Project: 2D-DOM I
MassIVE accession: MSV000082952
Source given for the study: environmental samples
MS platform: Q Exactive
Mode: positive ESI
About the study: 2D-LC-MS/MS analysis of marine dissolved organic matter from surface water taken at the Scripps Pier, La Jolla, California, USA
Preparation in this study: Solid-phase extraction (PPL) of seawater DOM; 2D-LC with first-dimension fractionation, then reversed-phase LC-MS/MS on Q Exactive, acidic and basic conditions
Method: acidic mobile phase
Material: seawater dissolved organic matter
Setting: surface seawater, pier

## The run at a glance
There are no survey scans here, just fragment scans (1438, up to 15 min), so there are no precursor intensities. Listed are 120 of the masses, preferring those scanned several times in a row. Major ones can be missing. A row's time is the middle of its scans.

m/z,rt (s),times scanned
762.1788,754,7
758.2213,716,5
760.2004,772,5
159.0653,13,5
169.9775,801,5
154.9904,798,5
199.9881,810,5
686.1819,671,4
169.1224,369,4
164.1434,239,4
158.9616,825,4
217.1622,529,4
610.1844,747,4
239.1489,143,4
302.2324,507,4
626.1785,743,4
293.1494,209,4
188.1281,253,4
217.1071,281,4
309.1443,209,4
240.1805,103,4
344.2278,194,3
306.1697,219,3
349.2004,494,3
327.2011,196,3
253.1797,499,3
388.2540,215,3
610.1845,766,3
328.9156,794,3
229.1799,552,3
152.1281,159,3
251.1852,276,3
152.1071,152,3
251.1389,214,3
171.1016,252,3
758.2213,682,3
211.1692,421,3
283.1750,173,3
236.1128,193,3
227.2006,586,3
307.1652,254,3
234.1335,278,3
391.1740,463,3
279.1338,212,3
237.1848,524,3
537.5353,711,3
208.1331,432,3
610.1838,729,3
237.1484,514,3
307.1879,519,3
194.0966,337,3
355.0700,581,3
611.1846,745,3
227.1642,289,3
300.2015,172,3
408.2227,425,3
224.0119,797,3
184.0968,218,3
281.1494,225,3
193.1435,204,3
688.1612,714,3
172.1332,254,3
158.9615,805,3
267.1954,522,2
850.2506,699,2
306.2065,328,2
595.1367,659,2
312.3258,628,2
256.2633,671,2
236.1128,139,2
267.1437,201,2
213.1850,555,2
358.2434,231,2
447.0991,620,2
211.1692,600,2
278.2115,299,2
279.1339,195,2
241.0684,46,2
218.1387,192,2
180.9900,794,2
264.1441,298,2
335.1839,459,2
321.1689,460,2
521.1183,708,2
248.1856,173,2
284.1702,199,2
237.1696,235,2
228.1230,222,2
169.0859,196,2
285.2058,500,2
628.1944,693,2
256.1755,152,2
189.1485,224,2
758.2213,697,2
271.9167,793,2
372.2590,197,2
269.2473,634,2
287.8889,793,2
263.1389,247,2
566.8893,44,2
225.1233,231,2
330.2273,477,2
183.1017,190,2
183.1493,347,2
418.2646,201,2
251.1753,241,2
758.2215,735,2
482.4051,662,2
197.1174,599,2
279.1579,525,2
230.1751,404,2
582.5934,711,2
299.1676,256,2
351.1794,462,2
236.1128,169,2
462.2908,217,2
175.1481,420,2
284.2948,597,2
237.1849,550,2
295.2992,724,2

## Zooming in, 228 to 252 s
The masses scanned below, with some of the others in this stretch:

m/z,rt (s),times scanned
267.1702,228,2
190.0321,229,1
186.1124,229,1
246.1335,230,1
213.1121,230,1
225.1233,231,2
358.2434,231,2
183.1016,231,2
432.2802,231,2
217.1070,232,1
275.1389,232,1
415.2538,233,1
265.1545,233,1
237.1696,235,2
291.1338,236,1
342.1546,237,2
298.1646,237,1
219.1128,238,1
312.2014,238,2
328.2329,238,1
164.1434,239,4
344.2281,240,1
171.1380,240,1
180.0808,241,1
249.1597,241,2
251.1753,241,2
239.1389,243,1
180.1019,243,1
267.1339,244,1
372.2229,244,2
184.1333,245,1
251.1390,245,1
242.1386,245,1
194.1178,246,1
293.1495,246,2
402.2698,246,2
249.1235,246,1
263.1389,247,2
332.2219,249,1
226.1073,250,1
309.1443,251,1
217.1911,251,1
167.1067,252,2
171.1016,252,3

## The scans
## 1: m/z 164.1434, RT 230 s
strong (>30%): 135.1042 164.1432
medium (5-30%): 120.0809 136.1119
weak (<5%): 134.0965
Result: C11H18N+; most likely C11H17N as [M+H]+. No structure assigned. Estimated probability 0.97. Class: Benzene and substituted derivatives.
Ranked candidates for C11H17N [M+H]+: N,N-diethyl-3-methylaniline, CCN(CC)c1cccc(C)c1 (0.48) | N,N-diethyl-4-methylaniline, CCN(CC)c1ccc(C)cc1 (0.04) | something else (0.48)
Peak formulas, by exact mass: 164.1432 precursor | 136.1119 C9H14N+ (loss of C2H4) | 135.1042 C9H13N+• | 120.0809 C8H10N+ (loss of C3H8)

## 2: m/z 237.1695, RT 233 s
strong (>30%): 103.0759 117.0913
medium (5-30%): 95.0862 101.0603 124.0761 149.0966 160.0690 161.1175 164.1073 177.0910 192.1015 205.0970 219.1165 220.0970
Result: Small ions: 164.1073 C10H14NO+, 161.1175 C8H17O3+, 124.0761 C7H10NO+, 117.0913 C6H13O2+, 103.0759 C5H11O2+, 95.0862 C7H11+. Ranked ion formulas (unconfirmed): C11H25O5+, score 0.44. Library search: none.

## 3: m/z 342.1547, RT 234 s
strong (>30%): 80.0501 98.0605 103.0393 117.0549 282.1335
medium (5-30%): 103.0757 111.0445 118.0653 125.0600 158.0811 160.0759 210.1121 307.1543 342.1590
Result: Ion formula C16H24NO7+; adduct and structure open. Estimated probability 0.98.
Peak formulas, by exact mass: 342.1590 precursor | 282.1335 C14H20NO5+ (loss of C2H4O2) | 210.1121 C11H16NO3+ | 160.0759 C10H10NO+ | 158.0811 C7H12NO3+ | 125.0600 C7H9O2+ | 118.0653 C8H8N+ | 117.0549 C5H9O3+ | 111.0445 C6H7O2+ | 103.0757 C5H11O2+ | 103.0393 C4H7O3+ | 98.0605 C5H8NO+ | 80.0501 C5H6N+

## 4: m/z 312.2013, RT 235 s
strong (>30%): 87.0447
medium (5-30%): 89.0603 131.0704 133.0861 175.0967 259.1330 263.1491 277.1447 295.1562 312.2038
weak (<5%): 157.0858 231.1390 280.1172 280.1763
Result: C13H30NO7+; most likely C13H26O7 as [M+NH4]+. No structure assigned. Estimated probability 0.96. Class: Organooxygen compounds.
Ranked candidates for C13H26O7 [M+NH4]+: COCCOCCOCCOCCOCCOC(C)=O (0.18) | 2-methoxy-1,4,7,10,13,16-hexaoxacyclooctadecane, COC1COCCOCCOCCOCCOCCO1 (0.07) | COCCOCCOCCOCCOCCOCC=O (0.03) | something else (0.72)
Peak formulas, by exact mass: 312.2038 precursor | 263.1491 C12H23O6+ | 133.0861 C6H13O3+ | 131.0704 C6H11O3+ | 89.0603 C4H9O2+ | 87.0447 C4H7O2+

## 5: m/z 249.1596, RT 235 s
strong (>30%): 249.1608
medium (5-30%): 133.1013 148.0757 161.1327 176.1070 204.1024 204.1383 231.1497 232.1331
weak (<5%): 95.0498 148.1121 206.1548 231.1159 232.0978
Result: Ion formula C14H21N2O2+; adduct and structure open. Estimated probability 1.00.
Peak formulas, by exact mass: 249.1608 precursor | 232.1331 C14H18NO2+ (loss of NH3) | 231.1497 C14H19N2O+ (loss of H2O) | 206.1548 C13H20NO+ (loss of HNCO) | 204.1383 C13H18NO+ (loss of CH3NO) | 204.1024 C12H14NO2+ (loss of C2H7N) | 176.1070 C11H14NO+ (loss of C3H7NO) | 161.1327 C12H17+ (loss of C2H4N2O2) | 148.1121 C10H14N+ | 148.0757 C9H10NO+ | 133.1013 C10H13+ | 95.0498 C6H7O+

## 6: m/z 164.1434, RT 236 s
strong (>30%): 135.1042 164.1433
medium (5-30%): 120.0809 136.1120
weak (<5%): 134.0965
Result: C11H18N+; most likely C11H17N as [M+H]+. No structure assigned. Estimated probability 0.97. Class: Benzene and substituted derivatives.
Ranked candidates for C11H17N [M+H]+: N,N-diethyl-3-methylaniline, CCN(CC)c1cccc(C)c1 (0.48) | N,N-diethyl-4-methylaniline, CCN(CC)c1ccc(C)cc1 (0.04) | something else (0.48)
Peak formulas, by exact mass: 164.1433 precursor | 136.1120 C9H14N+ (loss of C2H4) | 135.1042 C9H13N+• | 120.0809 C8H10N+ (loss of C3H8)

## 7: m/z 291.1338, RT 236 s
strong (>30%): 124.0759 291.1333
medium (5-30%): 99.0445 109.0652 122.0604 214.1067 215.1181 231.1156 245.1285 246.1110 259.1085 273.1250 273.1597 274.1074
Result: C15H19N2O4+; most likely C15H18N2O4 as [M+H]+. No structure assigned. Estimated probability 0.72.
Peak formulas, by exact mass: 291.1333 precursor | 274.1074 C15H16NO4+ (loss of NH3) | 259.1085 C14H15N2O3+ (loss of CH4O) | 245.1285 C14H17N2O2+ (loss of CH2O2) | 215.1181 C13H15N2O+ (loss of C2H4O3) | 124.0759 C7H10NO+ | 122.0604 C7H8NO+ | 109.0652 C7H9O+ | 99.0445 C5H7O2+

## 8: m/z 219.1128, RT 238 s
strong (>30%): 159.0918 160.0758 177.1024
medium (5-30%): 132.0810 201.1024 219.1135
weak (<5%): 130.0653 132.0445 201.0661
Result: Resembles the [M+H]+ spectrum of C5:0 Serotonin (CCCCC(=O)NCCc1c[nH]c2ccc(O)cc12, m/z 261.1598); the precursor differs by -C3H6. Ion C12H15N2O2+, neutral C12H14N2O2. The link is tentative.
Peak formulas, by exact mass: 219.1135 precursor | 201.1024 C12H13N2O+ (loss of H2O) | 177.1024 C10H13N2O+ (loss of C2H2O) | 160.0758 C10H10NO+ (loss of C2H5NO) | 159.0918 C10H11N2+ (loss of C2H4O2) | 132.0810 C9H10N+ (loss of C3H5NO2) | 132.0445 C8H6NO+ (loss of C4H9NO)

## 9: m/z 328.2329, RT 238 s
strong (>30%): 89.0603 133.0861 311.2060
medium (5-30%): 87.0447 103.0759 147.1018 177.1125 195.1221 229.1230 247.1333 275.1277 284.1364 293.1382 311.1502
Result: C14H34NO7+; most likely C14H30O7 as [M+NH4]+. No structure assigned. Estimated probability 0.96. Class: Organooxygen compounds.
Ranked candidates for C14H30O7 [M+NH4]+: OCCCOCCOCCOCCOCCOCCCO (0.10) | OCCCOCCCOCCOCCOCCOCCO (in silico) (0.05) | CC(O)COC(C)COCCOCCOCCOCCO (in silico) (0.04) | something else (0.81)
Peak formulas, by exact mass: 311.2060 C14H31O7+ (loss of NH3) | 177.1125 C8H17O4+ | 147.1018 C7H15O3+ | 133.0861 C6H13O3+ | 103.0759 C5H11O2+ | 89.0603 C4H9O2+ | 87.0447 C4H7O2+

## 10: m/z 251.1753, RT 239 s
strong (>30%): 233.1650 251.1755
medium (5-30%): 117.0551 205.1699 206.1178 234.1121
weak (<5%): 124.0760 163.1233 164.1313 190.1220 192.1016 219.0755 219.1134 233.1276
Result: C14H23N2O2+; most likely C14H22N2O2 as [M+H]+. No structure assigned. Estimated probability 0.93.
Peak formulas, by exact mass: 251.1755 precursor | 233.1650 C14H21N2O+ (loss of H2O) | 206.1178 C12H16NO2+ (loss of C2H7N) | 205.1699 C13H21N2+ (loss of CH2O2) | 124.0760 C7H10NO+

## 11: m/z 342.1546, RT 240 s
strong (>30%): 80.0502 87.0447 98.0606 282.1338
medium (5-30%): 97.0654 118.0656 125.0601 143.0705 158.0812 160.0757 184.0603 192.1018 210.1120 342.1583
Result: Ion formula C16H24NO7+; adduct and structure open. Estimated probability 0.99.
Peak formulas, by exact mass: 342.1583 precursor | 282.1338 C14H20NO5+ (loss of C2H4O2) | 210.1120 C11H16NO3+ | 192.1018 C11H14NO2+ | 184.0603 C8H10NO4+ | 160.0757 C10H10NO+ | 158.0812 C7H12NO3+ | 143.0705 C7H11O3+ | 125.0601 C7H9O2+ | 118.0656 C8H8N+ | 98.0606 C5H8NO+ | 97.0654 C6H9O+ | 87.0447 C4H7O2+ | 80.0502 C5H6N+

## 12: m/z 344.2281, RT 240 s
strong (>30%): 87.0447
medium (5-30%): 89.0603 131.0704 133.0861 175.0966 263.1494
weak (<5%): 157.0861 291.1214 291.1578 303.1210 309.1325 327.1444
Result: Tentatively heptaethylene glycol, OCCOCCOCCOCCOCCOCCOCCO (C14H30O8, [M+NH4]+). Estimated probability 0.68.
Ranked candidates for C14H30O8 [M+NH4]+: heptaethylene glycol, OCCOCCOCCOCCOCCOCCOCCO (0.68) | something else (0.32)
Peak formulas, by exact mass: 263.1494 C12H23O6+ | 175.0966 C8H15O4+ | 133.0861 C6H13O3+ | 131.0704 C6H11O3+ | 89.0603 C4H9O2+ | 87.0447 C4H7O2+

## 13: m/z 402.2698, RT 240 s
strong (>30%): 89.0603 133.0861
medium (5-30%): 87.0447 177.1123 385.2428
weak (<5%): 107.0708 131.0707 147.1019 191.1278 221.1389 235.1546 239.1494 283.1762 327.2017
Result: C17H40NO9+; most likely C17H36O9 as [M+NH4]+. No structure assigned. Estimated probability 0.97.
Peak formulas, by exact mass: 385.2428 C17H37O9+ (loss of NH3) | 327.2017 C14H31O8+ (loss of C3H9NO) | 177.1123 C8H17O4+ | 147.1019 C7H15O3+ | 133.0861 C6H13O3+ | 131.0707 C6H11O3+ | 89.0603 C4H9O2+ | 87.0447 C4H7O2+

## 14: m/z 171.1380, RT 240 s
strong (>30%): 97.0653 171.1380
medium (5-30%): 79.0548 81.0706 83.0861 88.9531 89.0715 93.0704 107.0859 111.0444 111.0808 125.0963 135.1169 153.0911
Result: Ion formula C10H19O2+; adduct and structure open. Estimated probability 1.00.
Peak formulas, by exact mass: 171.1380 precursor | 135.1169 C10H15+ (loss of 2 H2O) | 125.0963 C8H13O+ (loss of C2H6O) | 111.0808 C7H11O+ (loss of C3H8O) | 107.0859 C8H11+ | 97.0653 C6H9O+ (loss of C4H10O) | 93.0704 C7H9+ | 83.0861 C6H11+ (loss of C4H8O2) | 81.0706 C6H9+ (loss of C4H10O2) | 79.0548 C6H7+

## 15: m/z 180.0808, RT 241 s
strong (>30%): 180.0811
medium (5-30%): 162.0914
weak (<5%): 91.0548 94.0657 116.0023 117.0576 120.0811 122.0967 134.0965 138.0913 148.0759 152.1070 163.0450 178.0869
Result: Small ions: 91.0548 C7H7+. Formula: undetermined. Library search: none.

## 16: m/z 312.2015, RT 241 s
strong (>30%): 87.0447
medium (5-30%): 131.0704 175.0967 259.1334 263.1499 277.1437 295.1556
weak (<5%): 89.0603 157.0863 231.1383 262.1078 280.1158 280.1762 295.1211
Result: C13H30NO7+; most likely C13H26O7 as [M+NH4]+. No structure assigned. Estimated probability 0.95.
Peak formulas, by exact mass: 280.1762 C12H26NO6+ (loss of CH4O) | 263.1499 C12H23O6+ | 131.0704 C6H11O3+ | 89.0603 C4H9O2+ | 87.0447 C4H7O2+

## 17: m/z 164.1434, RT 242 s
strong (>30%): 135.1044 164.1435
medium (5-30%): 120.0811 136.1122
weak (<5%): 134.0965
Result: C11H18N+; most likely C11H17N as [M+H]+. No structure assigned. Estimated probability 0.97. Class: Benzene and substituted derivatives.
Ranked candidates for C11H17N [M+H]+: N,N-diethyl-3-methylaniline, CCN(CC)c1cccc(C)c1 (0.48) | N,N-diethyl-4-methylaniline, CCN(CC)c1ccc(C)cc1 (0.04) | something else (0.48)
Peak formulas, by exact mass: 164.1435 precursor | 136.1122 C9H14N+ (loss of C2H4) | 135.1044 C9H13N+• | 120.0811 C8H10N+ (loss of C3H8)

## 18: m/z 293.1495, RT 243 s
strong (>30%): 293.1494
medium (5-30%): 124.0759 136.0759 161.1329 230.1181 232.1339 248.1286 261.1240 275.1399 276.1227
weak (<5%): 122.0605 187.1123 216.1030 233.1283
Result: Ion formula C15H21N2O4+; adduct and structure open. Estimated probability 0.99.
Ranked candidates for C15H20N2O4 [M+H]+: Epiderstatin, CC1CC(C)C(O)=NC1=CC(=O)CC1CC(=O)N=C(O)C1 (0.06) | Bripiodionen, CC(C)C1OC(=C2C(=O)C(CC(N)=O)N=C2O)C=CC1C (0.04) | something else (0.90)
Peak formulas, by exact mass: 293.1494 precursor | 276.1227 C15H18NO4+ (loss of NH3) | 275.1399 C15H19N2O3+ (loss of H2O) | 261.1240 C14H17N2O3+ (loss of CH4O) | 248.1286 C14H18NO3+ (loss of CH3NO) | 233.1283 C13H17N2O2+ (loss of C2H4O2) | 232.1339 C14H18NO2+ (loss of CH3NO2) | 230.1181 C14H16NO2+ (loss of CH5NO2) | 216.1030 C13H14NO2+ (loss of C2H7NO2) | 187.1123 C13H15O+ | 161.1329 C12H17+ | 136.0759 C8H10NO+ | 124.0759 C7H10NO+ | 122.0605 C7H8NO+

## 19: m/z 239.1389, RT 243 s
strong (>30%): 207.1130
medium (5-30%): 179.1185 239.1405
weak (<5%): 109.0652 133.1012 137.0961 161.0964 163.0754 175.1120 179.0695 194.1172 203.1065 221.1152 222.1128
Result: C12H19N2O3+; most likely C12H18N2O3 as [M+H]+. No structure assigned. Estimated probability 0.84.
Peak formulas, by exact mass: 239.1405 precursor | 207.1130 C11H15N2O2+ (loss of CH4O) | 179.1185 C10H15N2O+ (loss of C2H4O2)

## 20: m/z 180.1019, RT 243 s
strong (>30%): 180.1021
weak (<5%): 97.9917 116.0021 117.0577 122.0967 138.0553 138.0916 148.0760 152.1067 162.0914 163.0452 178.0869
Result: Ion formula C10H14NO2+; adduct and structure open. Estimated probability 0.99.
Peak formulas, by exact mass: 180.1021 precursor | 162.0914 C10H12NO+ (loss of H2O) | 152.1067 C9H14NO+ (loss of CO) | 148.0760 C9H10NO+ (loss of CH4O) | 138.0916 C8H12NO+ (loss of C2H2O) | 138.0553 C7H8NO2+ (loss of C3H6) | 122.0967 C8H12N+ (loss of C2H2O2) | 117.0577 C8H7N+•

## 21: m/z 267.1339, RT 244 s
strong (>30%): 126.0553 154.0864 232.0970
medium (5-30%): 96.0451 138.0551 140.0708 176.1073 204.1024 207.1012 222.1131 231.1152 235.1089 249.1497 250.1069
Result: Ion formula C13H19N2O4+; adduct and structure open. Estimated probability 0.97.
Peak formulas, by exact mass: 250.1069 C13H16NO4+ (loss of NH3) | 235.1089 C12H15N2O3+ (loss of CH4O) | 232.0970 C13H14NO3+ (loss of H2O + NH3) | 222.1131 C12H16NO3+ (loss of CH3NO) | 207.1012 C12H15O3+ (loss of CH4N2O) | 204.1024 C12H14NO2+ (loss of CH5NO2) | 176.1073 C11H14NO+ (loss of C2H5NO3) | 154.0864 C8H12NO2+ | 140.0708 C7H10NO2+ | 138.0551 C7H8NO2+ | 126.0553 C6H8NO2+ | 96.0451 C5H6NO+

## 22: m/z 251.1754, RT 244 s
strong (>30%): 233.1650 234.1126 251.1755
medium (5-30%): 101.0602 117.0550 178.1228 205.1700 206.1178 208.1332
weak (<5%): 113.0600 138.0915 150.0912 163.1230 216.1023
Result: C14H23N2O2+; most likely C14H22N2O2 as [M+H]+. No structure assigned. Estimated probability 0.94.
Peak formulas, by exact mass: 251.1755 precursor | 233.1650 C14H21N2O+ (loss of H2O) | 208.1332 C12H18NO2+ (loss of C2H5N) | 206.1178 C12H16NO2+ (loss of C2H7N) | 205.1700 C13H21N2+ (loss of CH2O2) | 178.1228 C11H16NO+ (loss of C3H7NO) | 163.1230 C10H15N2+ (loss of C4H8O2) | 150.0912 C9H12NO+ | 138.0915 C8H12NO+ | 113.0600 C6H9O2+ | 101.0602 C5H9O2+

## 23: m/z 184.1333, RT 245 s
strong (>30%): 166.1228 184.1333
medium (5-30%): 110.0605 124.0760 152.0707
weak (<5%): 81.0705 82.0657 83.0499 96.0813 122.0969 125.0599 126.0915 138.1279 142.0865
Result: C10H18NO2+; most likely C10H17NO2 as [M+H]+. No structure assigned. Estimated probability 0.72.
Peak formulas, by exact mass: 184.1333 precursor | 166.1228 C10H16NO+ (loss of H2O) | 142.0865 C7H12NO2+ (loss of C3H6) | 138.1279 C9H16N+ (loss of CH2O2) | 126.0915 C7H12NO+ (loss of C3H6O) | 125.0599 C7H9O2+ (loss of C3H9N) | 124.0760 C7H10NO+ (loss of C3H8O) | 122.0969 C8H12N+ (loss of C2H6O2) | 110.0605 C6H8NO+ (loss of C4H10O) | 82.0657 C5H8N+

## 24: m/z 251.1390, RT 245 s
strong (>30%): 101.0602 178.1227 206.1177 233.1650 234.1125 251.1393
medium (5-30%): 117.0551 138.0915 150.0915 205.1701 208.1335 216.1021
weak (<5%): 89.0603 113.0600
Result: C13H19N2O3+; most likely C13H18N2O3 as [M+H]+. No structure assigned. Estimated probability 0.75.
Peak formulas, by exact mass: 251.1393 precursor | 234.1125 C13H16NO3+ (loss of NH3) | 216.1021 C13H14NO2+ (loss of H2O + NH3) | 208.1335 C12H18NO2+ (loss of HNCO) | 206.1177 C12H16NO2+ (loss of CH3NO) | 178.1227 C11H16NO+ (loss of C2H3NO2) | 150.0915 C9H12NO+ | 138.0915 C8H12NO+ | 117.0551 C5H9O3+ | 113.0600 C6H9O2+ | 101.0602 C5H9O2+

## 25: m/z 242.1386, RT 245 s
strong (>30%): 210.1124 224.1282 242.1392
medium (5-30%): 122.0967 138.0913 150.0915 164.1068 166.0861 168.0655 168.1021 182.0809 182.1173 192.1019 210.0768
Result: C12H20NO4+; most likely C12H19NO4 as [M+H]+. No structure assigned. Estimated probability 0.89.
Peak formulas, by exact mass: 242.1392 precursor | 224.1282 C12H18NO3+ (loss of H2O) | 210.1124 C11H16NO3+ (loss of CH4O) | 192.1019 C11H14NO2+ | 182.1173 C10H16NO2+ (loss of C2H4O2) | 182.0809 C9H12NO3+ (loss of C3H8O) | 168.1021 C9H14NO2+ (loss of C3H6O2) | 168.0655 C8H10NO3+ (loss of C4H10O) | 166.0861 C9H12NO2+ (loss of C3H8O2) | 164.1068 C10H14NO+ (loss of C2H6O3) | 150.0915 C9H12NO+ (loss of C3H8O3) | 138.0913 C8H12NO+ | 122.0967 C8H12N+

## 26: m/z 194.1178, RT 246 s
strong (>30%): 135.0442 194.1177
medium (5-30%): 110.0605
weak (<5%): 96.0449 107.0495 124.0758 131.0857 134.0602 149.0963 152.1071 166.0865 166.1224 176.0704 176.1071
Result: Ion formula C11H16NO2+; adduct and structure open. Estimated probability 0.99.
Peak formulas, by exact mass: 194.1177 precursor | 176.1071 C11H14NO+ (loss of H2O) | 166.1224 C10H16NO+ (loss of CO) | 166.0865 C9H12NO2+ (loss of C2H4) | 152.1071 C9H14NO+ (loss of C2H2O) | 149.0963 C10H13O+ (loss of CH3NO) | 135.0442 C8H7O2+ (loss of C3H9N) | 134.0602 C8H8NO+ (loss of C3H8O) | 124.0758 C7H10NO+ (loss of C4H6O) | 110.0605 C6H8NO+ (loss of C5H8O) | 107.0495 C7H7O+ (loss of C4H9NO)

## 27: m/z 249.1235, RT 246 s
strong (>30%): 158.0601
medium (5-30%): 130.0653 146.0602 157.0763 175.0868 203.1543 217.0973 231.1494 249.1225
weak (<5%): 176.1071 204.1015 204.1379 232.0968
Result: Ion formula C13H17N2O3+; adduct and structure open. Estimated probability 0.99.
Peak formulas, by exact mass: 249.1225 precursor | 217.0973 C12H13N2O2+ (loss of CH4O) | 175.0868 C10H11N2O+ (loss of C3H6O2) | 158.0601 C10H8NO+ (loss of C3H9NO2) | 157.0763 C10H9N2+ (loss of C3H8O3) | 146.0602 C9H8NO+ | 130.0653 C9H8N+

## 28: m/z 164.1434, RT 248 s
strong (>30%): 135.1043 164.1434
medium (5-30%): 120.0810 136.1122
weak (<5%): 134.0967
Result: C11H18N+; most likely C11H17N as [M+H]+. No structure assigned. Estimated probability 0.97. Class: Benzene and substituted derivatives.
Ranked candidates for C11H17N [M+H]+: N,N-diethyl-3-methylaniline, CCN(CC)c1cccc(C)c1 (0.48) | N,N-diethyl-4-methylaniline, CCN(CC)c1ccc(C)cc1 (0.04) | something else (0.48)
Peak formulas, by exact mass: 164.1434 precursor | 136.1122 C9H14N+ (loss of C2H4) | 135.1043 C9H13N+• | 120.0810 C8H10N+ (loss of C3H8)

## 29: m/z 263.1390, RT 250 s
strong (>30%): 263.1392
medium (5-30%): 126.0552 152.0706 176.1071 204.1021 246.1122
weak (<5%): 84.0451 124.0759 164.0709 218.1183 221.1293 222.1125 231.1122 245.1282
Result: Ion formula C14H19N2O3+; adduct and structure open. Estimated probability 1.00.
Peak formulas, by exact mass: 263.1392 precursor | 246.1122 C14H16NO3+ (loss of NH3) | 245.1282 C14H17N2O2+ (loss of H2O) | 222.1125 C12H16NO3+ (loss of C2H3N) | 221.1293 C12H17N2O2+ (loss of C2H2O) | 218.1183 C13H16NO2+ (loss of CH3NO) | 204.1021 C12H14NO2+ (loss of C2H5NO) | 176.1071 C11H14NO+ (loss of C3H5NO2) | 164.0709 C9H10NO2+ (loss of C5H9NO) | 152.0706 C8H10NO2+ | 126.0552 C6H8NO2+ | 124.0759 C7H10NO+ | 84.0451 C4H6NO+

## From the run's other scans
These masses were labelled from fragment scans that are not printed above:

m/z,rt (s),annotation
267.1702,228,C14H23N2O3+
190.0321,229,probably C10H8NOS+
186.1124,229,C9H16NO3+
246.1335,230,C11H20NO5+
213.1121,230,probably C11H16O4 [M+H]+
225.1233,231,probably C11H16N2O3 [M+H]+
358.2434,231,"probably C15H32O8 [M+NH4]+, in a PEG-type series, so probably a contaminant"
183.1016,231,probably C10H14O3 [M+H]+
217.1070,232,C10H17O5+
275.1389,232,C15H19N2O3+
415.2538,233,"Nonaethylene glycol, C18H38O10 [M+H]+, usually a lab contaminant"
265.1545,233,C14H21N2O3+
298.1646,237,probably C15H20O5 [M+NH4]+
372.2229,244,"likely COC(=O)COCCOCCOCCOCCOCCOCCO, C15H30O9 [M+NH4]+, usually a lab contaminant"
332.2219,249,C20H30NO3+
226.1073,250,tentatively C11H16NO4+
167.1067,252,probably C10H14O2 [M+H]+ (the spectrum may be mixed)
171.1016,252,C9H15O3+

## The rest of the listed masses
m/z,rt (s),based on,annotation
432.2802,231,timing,"probably [M+NH4]+ of the molecule that gives 415.2538 (Nonaethylene glycol), usually a lab contaminant"
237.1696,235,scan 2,unlabelled
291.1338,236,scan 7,probably C15H18N2O4 [M+H]+
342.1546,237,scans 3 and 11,C16H24NO7+
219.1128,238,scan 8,probably C12H14N2O2 [M+H]+
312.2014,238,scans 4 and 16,probably C13H26O7 [M+NH4]+
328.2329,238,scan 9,probably C14H30O7 [M+NH4]+
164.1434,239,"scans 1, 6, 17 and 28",probably C11H17N [M+H]+
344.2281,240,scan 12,"tentatively heptaethylene glycol, C14H30O8 [M+NH4]+, usually a lab contaminant"
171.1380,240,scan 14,C10H19O2+
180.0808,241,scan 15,unlabelled
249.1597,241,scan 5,C14H21N2O2+
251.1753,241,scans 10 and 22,probably C14H22N2O2 [M+H]+
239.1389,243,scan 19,probably C12H18N2O3 [M+H]+
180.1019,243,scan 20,C10H14NO2+
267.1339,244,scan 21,C13H19N2O4+
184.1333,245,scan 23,probably C10H17NO2 [M+H]+
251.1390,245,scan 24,probably C13H18N2O3 [M+H]+
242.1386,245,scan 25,probably C12H19NO4 [M+H]+
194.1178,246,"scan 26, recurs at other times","C11H16NO2+ (perhaps background, or a peak's tail)"
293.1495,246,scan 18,C15H21N2O4+
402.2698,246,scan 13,"probably C17H36O9 [M+NH4]+, in a PEG-type series, so probably a contaminant"
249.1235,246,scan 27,C13H17N2O3+
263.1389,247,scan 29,C14H19N2O3+
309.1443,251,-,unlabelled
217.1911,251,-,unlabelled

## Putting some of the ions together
- At 233 s, 2 masses probably come from one molecule, Nonaethylene glycol (C18H38O10), usually a lab contaminant: 415.2538 [M+H]+ and 432.2802 [M+NH4]+.